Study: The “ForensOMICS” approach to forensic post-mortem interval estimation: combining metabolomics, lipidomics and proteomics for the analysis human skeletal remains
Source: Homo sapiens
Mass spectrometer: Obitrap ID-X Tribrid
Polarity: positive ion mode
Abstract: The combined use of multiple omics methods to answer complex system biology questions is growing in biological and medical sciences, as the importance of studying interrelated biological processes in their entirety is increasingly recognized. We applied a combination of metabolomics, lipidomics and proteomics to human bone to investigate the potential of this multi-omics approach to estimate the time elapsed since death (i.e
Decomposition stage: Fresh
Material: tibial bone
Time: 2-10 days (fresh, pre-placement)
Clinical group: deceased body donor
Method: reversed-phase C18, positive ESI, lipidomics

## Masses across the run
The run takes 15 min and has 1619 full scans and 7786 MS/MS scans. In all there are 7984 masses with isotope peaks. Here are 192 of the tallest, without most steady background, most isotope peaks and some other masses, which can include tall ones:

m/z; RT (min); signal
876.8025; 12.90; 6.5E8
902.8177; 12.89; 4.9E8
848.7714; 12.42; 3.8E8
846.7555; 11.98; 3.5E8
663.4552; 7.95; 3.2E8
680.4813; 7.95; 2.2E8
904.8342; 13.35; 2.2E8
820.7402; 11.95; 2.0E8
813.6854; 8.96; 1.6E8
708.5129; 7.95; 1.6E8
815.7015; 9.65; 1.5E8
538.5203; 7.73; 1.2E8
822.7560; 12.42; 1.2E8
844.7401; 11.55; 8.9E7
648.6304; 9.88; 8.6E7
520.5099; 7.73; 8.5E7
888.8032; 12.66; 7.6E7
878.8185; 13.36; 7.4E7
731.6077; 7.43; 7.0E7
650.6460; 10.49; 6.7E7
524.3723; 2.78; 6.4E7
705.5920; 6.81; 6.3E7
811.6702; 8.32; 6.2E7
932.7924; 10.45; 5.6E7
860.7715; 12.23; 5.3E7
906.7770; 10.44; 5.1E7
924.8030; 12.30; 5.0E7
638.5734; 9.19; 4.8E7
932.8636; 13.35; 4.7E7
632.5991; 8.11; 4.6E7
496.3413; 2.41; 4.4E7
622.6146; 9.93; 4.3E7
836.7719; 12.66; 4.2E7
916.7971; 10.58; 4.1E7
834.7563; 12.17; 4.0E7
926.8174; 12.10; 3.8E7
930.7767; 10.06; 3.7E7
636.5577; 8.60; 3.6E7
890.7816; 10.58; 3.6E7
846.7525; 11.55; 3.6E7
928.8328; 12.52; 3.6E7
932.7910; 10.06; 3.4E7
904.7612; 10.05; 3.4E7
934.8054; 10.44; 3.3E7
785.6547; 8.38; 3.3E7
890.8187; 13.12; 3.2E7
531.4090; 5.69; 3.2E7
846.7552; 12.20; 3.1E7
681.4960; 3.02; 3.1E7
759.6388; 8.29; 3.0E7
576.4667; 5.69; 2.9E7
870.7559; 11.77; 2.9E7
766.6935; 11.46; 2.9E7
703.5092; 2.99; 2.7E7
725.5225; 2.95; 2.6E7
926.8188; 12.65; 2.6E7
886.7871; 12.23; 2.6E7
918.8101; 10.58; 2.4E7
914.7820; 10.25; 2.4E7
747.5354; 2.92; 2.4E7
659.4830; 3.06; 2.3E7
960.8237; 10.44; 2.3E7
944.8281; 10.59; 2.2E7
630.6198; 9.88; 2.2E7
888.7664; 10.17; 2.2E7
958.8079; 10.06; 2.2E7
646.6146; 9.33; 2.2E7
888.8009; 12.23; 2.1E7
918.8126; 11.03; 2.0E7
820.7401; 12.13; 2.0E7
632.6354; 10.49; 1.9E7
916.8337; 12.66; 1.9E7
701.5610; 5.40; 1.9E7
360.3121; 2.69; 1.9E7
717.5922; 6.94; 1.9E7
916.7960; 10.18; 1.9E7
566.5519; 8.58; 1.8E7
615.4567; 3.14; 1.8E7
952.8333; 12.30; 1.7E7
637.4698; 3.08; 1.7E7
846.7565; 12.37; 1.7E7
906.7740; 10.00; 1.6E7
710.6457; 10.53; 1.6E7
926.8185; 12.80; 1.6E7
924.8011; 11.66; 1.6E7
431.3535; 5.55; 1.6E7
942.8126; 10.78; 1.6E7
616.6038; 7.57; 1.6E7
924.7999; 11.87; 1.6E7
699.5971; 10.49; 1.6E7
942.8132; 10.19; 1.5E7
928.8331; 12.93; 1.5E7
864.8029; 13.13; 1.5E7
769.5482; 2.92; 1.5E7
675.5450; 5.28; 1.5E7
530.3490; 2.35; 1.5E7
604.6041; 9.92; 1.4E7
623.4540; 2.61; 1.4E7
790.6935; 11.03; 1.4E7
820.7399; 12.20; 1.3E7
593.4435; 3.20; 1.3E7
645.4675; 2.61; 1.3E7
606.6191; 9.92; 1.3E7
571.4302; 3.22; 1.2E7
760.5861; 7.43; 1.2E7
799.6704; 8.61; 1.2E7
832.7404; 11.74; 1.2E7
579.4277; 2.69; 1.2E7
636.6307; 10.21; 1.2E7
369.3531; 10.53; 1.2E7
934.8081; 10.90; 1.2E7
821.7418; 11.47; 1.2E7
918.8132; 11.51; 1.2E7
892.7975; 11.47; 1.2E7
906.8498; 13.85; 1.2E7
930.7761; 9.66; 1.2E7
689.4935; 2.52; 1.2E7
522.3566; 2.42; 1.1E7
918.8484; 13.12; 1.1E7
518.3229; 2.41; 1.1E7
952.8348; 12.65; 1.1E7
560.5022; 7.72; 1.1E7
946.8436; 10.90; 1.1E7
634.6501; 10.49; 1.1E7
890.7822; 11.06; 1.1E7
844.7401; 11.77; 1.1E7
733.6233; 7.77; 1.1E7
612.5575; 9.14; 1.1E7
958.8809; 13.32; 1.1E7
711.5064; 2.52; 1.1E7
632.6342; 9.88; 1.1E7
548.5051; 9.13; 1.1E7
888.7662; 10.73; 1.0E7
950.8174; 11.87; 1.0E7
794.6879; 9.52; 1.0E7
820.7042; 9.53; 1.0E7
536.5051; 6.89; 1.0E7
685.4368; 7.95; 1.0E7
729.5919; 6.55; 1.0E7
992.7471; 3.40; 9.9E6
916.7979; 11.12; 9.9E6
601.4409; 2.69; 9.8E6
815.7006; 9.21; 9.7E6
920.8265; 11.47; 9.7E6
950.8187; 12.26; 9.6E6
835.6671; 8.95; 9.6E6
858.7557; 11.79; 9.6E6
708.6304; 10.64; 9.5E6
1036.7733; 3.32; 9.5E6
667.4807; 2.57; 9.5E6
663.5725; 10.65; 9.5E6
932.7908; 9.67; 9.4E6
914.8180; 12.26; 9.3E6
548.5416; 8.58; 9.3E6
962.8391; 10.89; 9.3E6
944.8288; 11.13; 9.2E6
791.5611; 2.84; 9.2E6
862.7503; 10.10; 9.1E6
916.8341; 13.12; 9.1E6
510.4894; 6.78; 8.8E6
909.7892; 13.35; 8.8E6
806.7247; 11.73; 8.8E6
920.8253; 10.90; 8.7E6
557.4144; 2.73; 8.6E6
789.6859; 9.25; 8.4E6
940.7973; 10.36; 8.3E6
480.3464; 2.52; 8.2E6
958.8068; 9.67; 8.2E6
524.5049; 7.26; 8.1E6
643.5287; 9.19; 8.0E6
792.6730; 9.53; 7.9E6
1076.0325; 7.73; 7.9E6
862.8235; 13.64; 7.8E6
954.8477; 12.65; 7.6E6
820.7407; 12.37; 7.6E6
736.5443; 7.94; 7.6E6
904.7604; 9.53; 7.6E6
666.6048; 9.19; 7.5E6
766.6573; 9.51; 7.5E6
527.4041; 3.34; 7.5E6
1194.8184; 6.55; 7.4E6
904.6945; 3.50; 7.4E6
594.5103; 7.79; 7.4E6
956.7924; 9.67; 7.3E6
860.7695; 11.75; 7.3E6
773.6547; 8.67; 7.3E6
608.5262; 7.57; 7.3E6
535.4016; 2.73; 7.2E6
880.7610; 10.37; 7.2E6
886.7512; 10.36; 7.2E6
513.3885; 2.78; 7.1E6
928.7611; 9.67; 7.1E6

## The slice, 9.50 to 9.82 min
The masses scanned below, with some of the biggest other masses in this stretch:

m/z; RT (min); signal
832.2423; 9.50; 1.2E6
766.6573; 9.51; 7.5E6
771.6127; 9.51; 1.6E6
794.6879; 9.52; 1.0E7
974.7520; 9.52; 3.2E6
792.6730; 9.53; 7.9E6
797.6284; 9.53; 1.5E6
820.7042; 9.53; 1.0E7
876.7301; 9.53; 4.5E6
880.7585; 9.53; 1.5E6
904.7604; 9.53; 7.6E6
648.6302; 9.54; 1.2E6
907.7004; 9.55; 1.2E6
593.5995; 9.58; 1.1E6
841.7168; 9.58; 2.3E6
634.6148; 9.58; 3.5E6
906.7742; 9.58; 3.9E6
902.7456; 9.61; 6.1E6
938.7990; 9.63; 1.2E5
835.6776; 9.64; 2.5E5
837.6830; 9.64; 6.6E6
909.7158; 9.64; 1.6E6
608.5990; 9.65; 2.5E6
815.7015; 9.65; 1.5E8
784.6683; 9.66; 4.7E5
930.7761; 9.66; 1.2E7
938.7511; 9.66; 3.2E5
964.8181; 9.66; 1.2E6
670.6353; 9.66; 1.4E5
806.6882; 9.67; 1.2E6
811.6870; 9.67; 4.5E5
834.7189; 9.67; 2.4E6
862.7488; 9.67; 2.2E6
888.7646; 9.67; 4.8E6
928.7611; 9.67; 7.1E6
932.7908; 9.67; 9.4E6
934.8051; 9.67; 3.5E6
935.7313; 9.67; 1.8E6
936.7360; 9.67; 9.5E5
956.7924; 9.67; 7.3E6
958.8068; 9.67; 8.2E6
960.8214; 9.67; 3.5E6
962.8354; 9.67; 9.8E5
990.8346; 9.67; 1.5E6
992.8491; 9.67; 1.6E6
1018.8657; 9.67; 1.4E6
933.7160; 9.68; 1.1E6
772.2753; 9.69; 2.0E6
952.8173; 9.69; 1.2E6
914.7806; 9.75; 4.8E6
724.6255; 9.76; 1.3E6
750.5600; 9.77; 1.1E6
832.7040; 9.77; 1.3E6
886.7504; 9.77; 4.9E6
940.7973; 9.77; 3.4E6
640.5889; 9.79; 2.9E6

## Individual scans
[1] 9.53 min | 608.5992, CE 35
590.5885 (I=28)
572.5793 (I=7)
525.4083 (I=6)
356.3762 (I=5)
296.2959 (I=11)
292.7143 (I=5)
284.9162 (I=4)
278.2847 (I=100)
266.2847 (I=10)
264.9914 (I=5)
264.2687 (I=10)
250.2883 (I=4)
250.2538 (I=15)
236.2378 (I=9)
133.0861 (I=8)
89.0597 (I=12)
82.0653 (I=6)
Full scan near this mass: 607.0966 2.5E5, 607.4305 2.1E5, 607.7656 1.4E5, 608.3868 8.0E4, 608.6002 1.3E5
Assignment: C39H78NO3+; most likely C39H77NO3 as [M+H]+. No structure assigned. Class: Sphingolipids.

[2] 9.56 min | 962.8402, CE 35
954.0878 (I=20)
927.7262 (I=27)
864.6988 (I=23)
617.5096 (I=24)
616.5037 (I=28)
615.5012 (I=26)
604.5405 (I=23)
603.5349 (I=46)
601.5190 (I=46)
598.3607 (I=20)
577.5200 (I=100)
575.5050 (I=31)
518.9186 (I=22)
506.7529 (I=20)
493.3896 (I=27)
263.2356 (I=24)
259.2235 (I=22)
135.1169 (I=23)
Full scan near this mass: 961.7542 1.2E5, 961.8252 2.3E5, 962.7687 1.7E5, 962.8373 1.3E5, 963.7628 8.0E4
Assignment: Fragments with one fitting formula: 135.1169 C10H15+. Formula: undetermined. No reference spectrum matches. The spectrum may be mixed.

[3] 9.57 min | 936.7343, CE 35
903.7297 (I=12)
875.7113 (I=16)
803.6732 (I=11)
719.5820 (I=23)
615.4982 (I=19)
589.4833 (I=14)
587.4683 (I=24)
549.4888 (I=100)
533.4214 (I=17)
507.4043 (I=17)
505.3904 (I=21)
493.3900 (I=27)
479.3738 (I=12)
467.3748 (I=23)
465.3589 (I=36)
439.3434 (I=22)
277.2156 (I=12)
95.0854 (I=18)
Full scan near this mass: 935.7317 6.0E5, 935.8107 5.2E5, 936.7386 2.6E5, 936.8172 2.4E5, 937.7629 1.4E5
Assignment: Tentative composition C57H100NaO8+. The spectrum may be mixed.

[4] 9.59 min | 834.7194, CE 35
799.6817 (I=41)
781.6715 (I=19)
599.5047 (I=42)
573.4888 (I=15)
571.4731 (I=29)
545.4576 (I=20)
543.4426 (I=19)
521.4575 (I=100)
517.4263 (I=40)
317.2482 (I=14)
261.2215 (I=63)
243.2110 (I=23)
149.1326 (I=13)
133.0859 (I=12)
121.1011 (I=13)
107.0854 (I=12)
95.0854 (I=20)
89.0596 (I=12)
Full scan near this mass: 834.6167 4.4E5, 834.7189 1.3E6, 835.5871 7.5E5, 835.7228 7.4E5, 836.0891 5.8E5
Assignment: Precursor loses H2O + NH3 to 799.6817. Tentative composition C51H96NO7+.

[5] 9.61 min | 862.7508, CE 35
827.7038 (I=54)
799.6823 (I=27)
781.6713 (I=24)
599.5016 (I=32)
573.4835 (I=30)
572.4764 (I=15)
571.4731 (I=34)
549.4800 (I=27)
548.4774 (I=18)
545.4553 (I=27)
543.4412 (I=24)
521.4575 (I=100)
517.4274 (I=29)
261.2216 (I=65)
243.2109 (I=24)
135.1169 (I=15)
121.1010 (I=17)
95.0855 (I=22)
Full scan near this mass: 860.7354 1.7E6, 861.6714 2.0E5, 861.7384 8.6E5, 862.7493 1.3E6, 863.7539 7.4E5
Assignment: Fragments with one fitting formula: 135.1169 C10H15+, 121.1010 C9H13+, 95.0855 C7H11+. Formula: undetermined. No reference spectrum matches.

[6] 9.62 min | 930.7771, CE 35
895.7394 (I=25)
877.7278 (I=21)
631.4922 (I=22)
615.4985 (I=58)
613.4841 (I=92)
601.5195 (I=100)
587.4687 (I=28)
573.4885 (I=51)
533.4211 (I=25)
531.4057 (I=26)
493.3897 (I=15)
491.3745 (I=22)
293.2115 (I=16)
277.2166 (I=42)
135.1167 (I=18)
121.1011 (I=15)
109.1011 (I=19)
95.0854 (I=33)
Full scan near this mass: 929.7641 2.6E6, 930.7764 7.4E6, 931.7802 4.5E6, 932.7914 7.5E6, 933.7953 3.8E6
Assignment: Precursor loses H2O + NH3 to 895.7394. Tentative composition C57H104NO8+.

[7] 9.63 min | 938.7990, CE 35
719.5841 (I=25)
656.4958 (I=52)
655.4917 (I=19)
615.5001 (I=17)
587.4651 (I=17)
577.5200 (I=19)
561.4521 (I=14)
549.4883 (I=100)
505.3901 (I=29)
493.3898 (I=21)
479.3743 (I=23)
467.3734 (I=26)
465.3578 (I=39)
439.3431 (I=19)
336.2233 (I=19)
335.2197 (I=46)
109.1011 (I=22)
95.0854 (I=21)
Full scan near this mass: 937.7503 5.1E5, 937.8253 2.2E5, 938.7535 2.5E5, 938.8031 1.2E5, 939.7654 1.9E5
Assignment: Fragments with one fitting formula: 109.1011 C8H13+, 95.0854 C7H11+. Formula: undetermined. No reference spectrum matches. The spectrum may be mixed.

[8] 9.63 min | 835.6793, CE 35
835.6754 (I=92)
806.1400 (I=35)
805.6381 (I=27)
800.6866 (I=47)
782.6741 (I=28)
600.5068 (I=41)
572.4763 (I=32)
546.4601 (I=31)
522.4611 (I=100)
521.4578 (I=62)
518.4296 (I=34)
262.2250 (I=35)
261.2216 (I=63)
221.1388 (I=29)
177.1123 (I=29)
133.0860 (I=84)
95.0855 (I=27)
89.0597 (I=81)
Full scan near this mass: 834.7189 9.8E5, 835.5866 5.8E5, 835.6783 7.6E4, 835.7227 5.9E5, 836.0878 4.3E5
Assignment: Fragments with one fitting formula: 95.0855 C7H11+, 89.0597 C4H9O2+. Formula: undetermined. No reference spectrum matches. The spectrum may be mixed.

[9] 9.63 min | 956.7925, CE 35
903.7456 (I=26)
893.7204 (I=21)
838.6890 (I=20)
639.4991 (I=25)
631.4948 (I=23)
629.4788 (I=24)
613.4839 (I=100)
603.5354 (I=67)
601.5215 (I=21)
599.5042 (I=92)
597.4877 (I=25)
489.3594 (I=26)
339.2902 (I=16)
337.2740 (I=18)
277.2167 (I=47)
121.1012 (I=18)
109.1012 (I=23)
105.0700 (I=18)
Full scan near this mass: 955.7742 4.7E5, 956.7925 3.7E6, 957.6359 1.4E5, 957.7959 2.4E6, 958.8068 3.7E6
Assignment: C59H106NO8+; most likely C59H102O8 as [M+NH4]+. No structure assigned.

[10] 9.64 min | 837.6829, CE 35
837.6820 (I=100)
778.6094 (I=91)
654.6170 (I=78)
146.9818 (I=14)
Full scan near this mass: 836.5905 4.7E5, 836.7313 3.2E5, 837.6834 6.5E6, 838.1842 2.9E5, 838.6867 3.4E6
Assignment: Precursor loses C3H9N to 778.6094. Probably SM 42:1;O2, C47H95N2O6P, as [M+Na]+.

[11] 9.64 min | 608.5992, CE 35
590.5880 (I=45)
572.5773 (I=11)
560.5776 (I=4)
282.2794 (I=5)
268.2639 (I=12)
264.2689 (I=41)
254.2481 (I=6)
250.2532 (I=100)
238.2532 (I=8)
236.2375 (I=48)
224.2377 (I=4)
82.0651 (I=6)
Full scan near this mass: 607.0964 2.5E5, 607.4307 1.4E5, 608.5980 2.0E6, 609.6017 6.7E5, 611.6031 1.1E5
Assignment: Lipid: Cer 39:1;O2 (C39H77NO3, [M+H]+).

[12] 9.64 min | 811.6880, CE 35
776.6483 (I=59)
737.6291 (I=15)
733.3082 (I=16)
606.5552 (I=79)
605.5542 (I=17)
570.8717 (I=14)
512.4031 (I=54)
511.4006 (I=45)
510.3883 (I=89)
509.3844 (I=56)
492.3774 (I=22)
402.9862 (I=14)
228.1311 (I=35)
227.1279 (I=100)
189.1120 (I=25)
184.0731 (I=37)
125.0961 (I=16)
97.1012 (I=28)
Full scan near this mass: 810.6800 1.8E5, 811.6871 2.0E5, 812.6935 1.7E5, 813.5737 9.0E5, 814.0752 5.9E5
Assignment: Precursor loses H2O + NH3 to 776.6483. Fragments with one fitting formula: 125.0961 C8H13O+, 97.1012 C7H13+. Formula: undetermined. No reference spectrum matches.

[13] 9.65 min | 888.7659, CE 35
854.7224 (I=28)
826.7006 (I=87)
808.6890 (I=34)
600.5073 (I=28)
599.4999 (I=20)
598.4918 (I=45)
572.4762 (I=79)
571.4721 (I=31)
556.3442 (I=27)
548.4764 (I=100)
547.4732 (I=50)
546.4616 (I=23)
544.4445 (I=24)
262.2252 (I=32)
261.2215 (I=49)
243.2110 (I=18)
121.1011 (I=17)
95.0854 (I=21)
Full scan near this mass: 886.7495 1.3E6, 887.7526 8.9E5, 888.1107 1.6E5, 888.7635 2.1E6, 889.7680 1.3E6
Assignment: Tentative composition C55H102NO7+. A better scan would help confirm this.

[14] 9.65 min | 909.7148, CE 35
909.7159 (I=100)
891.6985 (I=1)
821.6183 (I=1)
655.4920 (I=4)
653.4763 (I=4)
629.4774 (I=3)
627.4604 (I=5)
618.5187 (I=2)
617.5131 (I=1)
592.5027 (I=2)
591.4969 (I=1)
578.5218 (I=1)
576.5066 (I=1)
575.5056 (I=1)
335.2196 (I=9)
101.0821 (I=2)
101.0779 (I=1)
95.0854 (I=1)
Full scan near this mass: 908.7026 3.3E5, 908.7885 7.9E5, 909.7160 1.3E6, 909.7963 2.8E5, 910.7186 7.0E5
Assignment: Tentative composition C55H98NaO8+.

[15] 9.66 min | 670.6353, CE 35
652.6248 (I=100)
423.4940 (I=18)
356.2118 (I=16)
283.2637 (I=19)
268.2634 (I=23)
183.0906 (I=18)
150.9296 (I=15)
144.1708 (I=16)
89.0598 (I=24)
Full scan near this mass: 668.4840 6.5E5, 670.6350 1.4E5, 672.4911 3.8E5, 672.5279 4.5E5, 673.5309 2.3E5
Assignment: C41H84NO5+; most likely C41H83NO5 as [M+H]+. No structure assigned. Class: Sphingolipids.

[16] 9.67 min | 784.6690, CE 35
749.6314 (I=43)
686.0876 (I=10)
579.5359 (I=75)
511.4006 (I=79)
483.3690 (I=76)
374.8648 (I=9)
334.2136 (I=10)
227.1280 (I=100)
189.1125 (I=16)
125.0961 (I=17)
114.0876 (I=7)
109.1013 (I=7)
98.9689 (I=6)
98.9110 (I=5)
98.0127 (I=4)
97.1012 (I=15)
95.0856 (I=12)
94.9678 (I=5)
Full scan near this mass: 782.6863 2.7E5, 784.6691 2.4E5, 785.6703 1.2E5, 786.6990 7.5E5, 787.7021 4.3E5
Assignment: Precursor loses H2O + NH3 to 749.6314. Tentative composition C46H90NO8+.

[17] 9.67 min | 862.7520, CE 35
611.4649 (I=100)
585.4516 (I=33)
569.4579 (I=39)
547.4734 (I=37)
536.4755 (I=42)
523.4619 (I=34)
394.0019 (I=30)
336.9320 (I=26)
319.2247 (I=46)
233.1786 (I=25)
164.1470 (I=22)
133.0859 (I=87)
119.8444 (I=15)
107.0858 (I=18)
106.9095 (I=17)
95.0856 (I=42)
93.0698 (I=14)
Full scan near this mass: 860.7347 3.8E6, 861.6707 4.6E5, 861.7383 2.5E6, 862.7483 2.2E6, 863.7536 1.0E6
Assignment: Ion formula C53H100NO7+; adduct and structure open. A better scan would help confirm this.

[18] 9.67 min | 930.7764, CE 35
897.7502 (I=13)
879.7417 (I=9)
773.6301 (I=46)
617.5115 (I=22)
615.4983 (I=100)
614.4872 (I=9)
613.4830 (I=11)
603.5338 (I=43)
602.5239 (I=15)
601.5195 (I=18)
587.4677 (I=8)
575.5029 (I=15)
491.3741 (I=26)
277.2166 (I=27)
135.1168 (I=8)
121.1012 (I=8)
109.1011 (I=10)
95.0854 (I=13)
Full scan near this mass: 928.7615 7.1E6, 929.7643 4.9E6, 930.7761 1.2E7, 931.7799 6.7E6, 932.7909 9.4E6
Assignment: Tentative composition C57H104NO8+.

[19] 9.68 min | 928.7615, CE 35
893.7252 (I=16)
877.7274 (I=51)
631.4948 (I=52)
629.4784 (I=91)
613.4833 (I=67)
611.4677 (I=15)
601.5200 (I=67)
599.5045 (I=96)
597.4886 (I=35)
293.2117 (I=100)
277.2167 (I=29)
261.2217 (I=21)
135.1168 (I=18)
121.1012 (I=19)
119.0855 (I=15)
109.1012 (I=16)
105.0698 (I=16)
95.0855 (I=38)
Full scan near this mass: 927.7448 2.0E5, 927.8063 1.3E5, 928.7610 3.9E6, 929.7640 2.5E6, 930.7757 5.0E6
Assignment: Precursor loses H2O + NH3 to 893.7252. C57H102NO8+; most likely C57H98O8 as [M+NH4]+. No structure assigned. Class: Glycerolipids.

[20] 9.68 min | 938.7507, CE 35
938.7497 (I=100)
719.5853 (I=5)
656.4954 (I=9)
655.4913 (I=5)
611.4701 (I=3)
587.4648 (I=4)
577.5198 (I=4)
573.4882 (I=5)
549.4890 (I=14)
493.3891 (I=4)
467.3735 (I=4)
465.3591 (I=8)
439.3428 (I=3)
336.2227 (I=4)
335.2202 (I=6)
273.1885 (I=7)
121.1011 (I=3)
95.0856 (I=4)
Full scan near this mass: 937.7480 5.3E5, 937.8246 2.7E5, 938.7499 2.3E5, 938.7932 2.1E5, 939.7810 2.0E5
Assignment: Fragments with one fitting formula: 121.1011 C9H13+, 95.0856 C7H11+. Formula: undetermined. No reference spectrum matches.

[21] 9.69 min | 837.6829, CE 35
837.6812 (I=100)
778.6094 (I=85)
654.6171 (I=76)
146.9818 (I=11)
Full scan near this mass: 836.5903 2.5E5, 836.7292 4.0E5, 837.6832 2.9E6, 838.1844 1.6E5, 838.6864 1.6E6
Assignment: Precursor loses C3H9N to 778.6094. Probably SM 42:1;O2, C47H95N2O6P, as [M+Na]+.

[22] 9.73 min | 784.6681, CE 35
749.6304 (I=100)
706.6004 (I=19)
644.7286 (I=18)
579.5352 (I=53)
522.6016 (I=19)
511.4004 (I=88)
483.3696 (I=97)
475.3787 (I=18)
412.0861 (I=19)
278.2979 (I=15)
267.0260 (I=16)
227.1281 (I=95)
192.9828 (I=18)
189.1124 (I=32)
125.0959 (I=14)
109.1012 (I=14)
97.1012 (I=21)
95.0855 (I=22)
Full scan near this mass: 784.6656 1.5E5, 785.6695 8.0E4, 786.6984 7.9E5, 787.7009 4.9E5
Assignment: Precursor loses H2O + NH3 to 749.6304. Tentative composition C46H90NO8+.

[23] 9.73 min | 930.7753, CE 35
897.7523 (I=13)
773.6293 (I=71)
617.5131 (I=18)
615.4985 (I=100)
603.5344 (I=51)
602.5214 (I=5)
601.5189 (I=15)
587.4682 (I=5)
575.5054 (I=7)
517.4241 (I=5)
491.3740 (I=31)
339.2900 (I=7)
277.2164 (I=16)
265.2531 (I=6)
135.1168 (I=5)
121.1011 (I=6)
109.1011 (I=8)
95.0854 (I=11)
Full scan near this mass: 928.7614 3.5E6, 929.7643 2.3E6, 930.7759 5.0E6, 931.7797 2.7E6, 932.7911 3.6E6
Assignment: Tentative composition C57H104NO8+.

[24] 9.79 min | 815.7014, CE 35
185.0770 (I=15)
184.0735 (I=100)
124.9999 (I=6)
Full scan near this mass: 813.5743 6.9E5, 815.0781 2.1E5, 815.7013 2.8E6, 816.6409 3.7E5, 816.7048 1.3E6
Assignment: Appears at about the same time as scan 10, and the two masses fit one molecule, C47H95N2O6P, as [M+Na]+ there and [M+H]+ here. SM 42:1;O2, C47H95N2O6P, [M+H]+; sphingomyelin by its class-specific fragments.

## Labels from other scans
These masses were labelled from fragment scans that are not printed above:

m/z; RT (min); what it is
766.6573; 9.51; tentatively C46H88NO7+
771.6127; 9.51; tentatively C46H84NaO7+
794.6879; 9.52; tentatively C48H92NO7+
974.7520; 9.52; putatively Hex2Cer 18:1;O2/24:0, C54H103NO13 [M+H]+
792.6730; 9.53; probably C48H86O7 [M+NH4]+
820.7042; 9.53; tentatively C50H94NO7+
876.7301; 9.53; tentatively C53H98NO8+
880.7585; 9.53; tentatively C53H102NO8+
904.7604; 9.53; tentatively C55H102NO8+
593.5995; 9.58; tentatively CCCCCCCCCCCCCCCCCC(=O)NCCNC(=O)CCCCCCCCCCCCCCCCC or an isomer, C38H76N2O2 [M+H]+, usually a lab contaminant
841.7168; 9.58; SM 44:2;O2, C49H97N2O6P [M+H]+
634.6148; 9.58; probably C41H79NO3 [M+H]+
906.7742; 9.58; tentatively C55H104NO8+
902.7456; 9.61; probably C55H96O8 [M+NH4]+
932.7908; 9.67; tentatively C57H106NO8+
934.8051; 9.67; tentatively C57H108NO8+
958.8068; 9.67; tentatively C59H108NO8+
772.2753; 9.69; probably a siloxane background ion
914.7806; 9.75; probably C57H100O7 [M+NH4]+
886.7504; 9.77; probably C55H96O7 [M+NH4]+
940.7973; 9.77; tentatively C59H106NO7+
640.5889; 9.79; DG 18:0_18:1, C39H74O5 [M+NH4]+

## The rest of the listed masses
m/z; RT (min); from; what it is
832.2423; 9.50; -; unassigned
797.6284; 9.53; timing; probably [M+Na]+ of the molecule that gives 792.6730 (C48H86O7)
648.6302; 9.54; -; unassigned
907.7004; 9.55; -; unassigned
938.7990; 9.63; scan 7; unassigned
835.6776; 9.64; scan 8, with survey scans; probably an isotope peak of 834.6757
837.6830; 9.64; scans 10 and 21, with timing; probably [M+Na]+ of the molecule that gives 815.7015 (SM 42:1;O2)
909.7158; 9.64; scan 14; tentatively C55H98NaO8+
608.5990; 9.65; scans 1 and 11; Cer 39:1;O2, C39H77NO3 [M+H]+
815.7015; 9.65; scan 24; SM 42:1;O2, C47H95N2O6P [M+H]+
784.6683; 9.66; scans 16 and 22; tentatively C46H90NO8+
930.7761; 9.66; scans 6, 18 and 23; tentatively C57H104NO8+
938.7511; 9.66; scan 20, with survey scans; probably an isotope peak of 937.7493
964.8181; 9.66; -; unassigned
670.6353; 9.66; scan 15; probably C41H83NO5 [M+H]+
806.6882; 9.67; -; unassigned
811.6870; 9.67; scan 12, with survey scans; probably an isotope peak of 810.6834
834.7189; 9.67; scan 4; tentatively C51H96NO7+
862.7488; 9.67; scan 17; probably C53H100NO7+
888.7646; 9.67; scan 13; tentatively C55H102NO7+
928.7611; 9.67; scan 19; probably C57H98O8 [M+NH4]+
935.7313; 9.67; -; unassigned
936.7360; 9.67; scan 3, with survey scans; probably an isotope peak of 935.7313
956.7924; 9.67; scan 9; probably C59H102O8 [M+NH4]+
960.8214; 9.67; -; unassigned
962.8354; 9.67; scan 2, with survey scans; probably an isotope peak of 960.8214
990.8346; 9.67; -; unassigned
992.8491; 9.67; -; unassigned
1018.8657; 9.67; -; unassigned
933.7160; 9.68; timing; probably [M+Na]+ of the molecule that gives 928.7611 (C57H98O8)
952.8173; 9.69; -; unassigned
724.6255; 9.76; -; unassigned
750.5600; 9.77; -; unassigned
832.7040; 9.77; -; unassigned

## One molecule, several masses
- At 9.53 min, 2 masses probably come from one molecule, C48H86O7: 792.6730 [M+NH4]+ and 797.6284 [M+Na]+.
- At 9.65 min, 2 masses probably come from one molecule, SM 42:1;O2 (C47H95N2O6P): 815.7015 [M+H]+ and 837.6830 [M+Na]+.
- At 9.67 min, 2 masses probably come from one molecule, C57H98O8: 928.7611 [M+NH4]+ and 933.7160 [M+Na]+.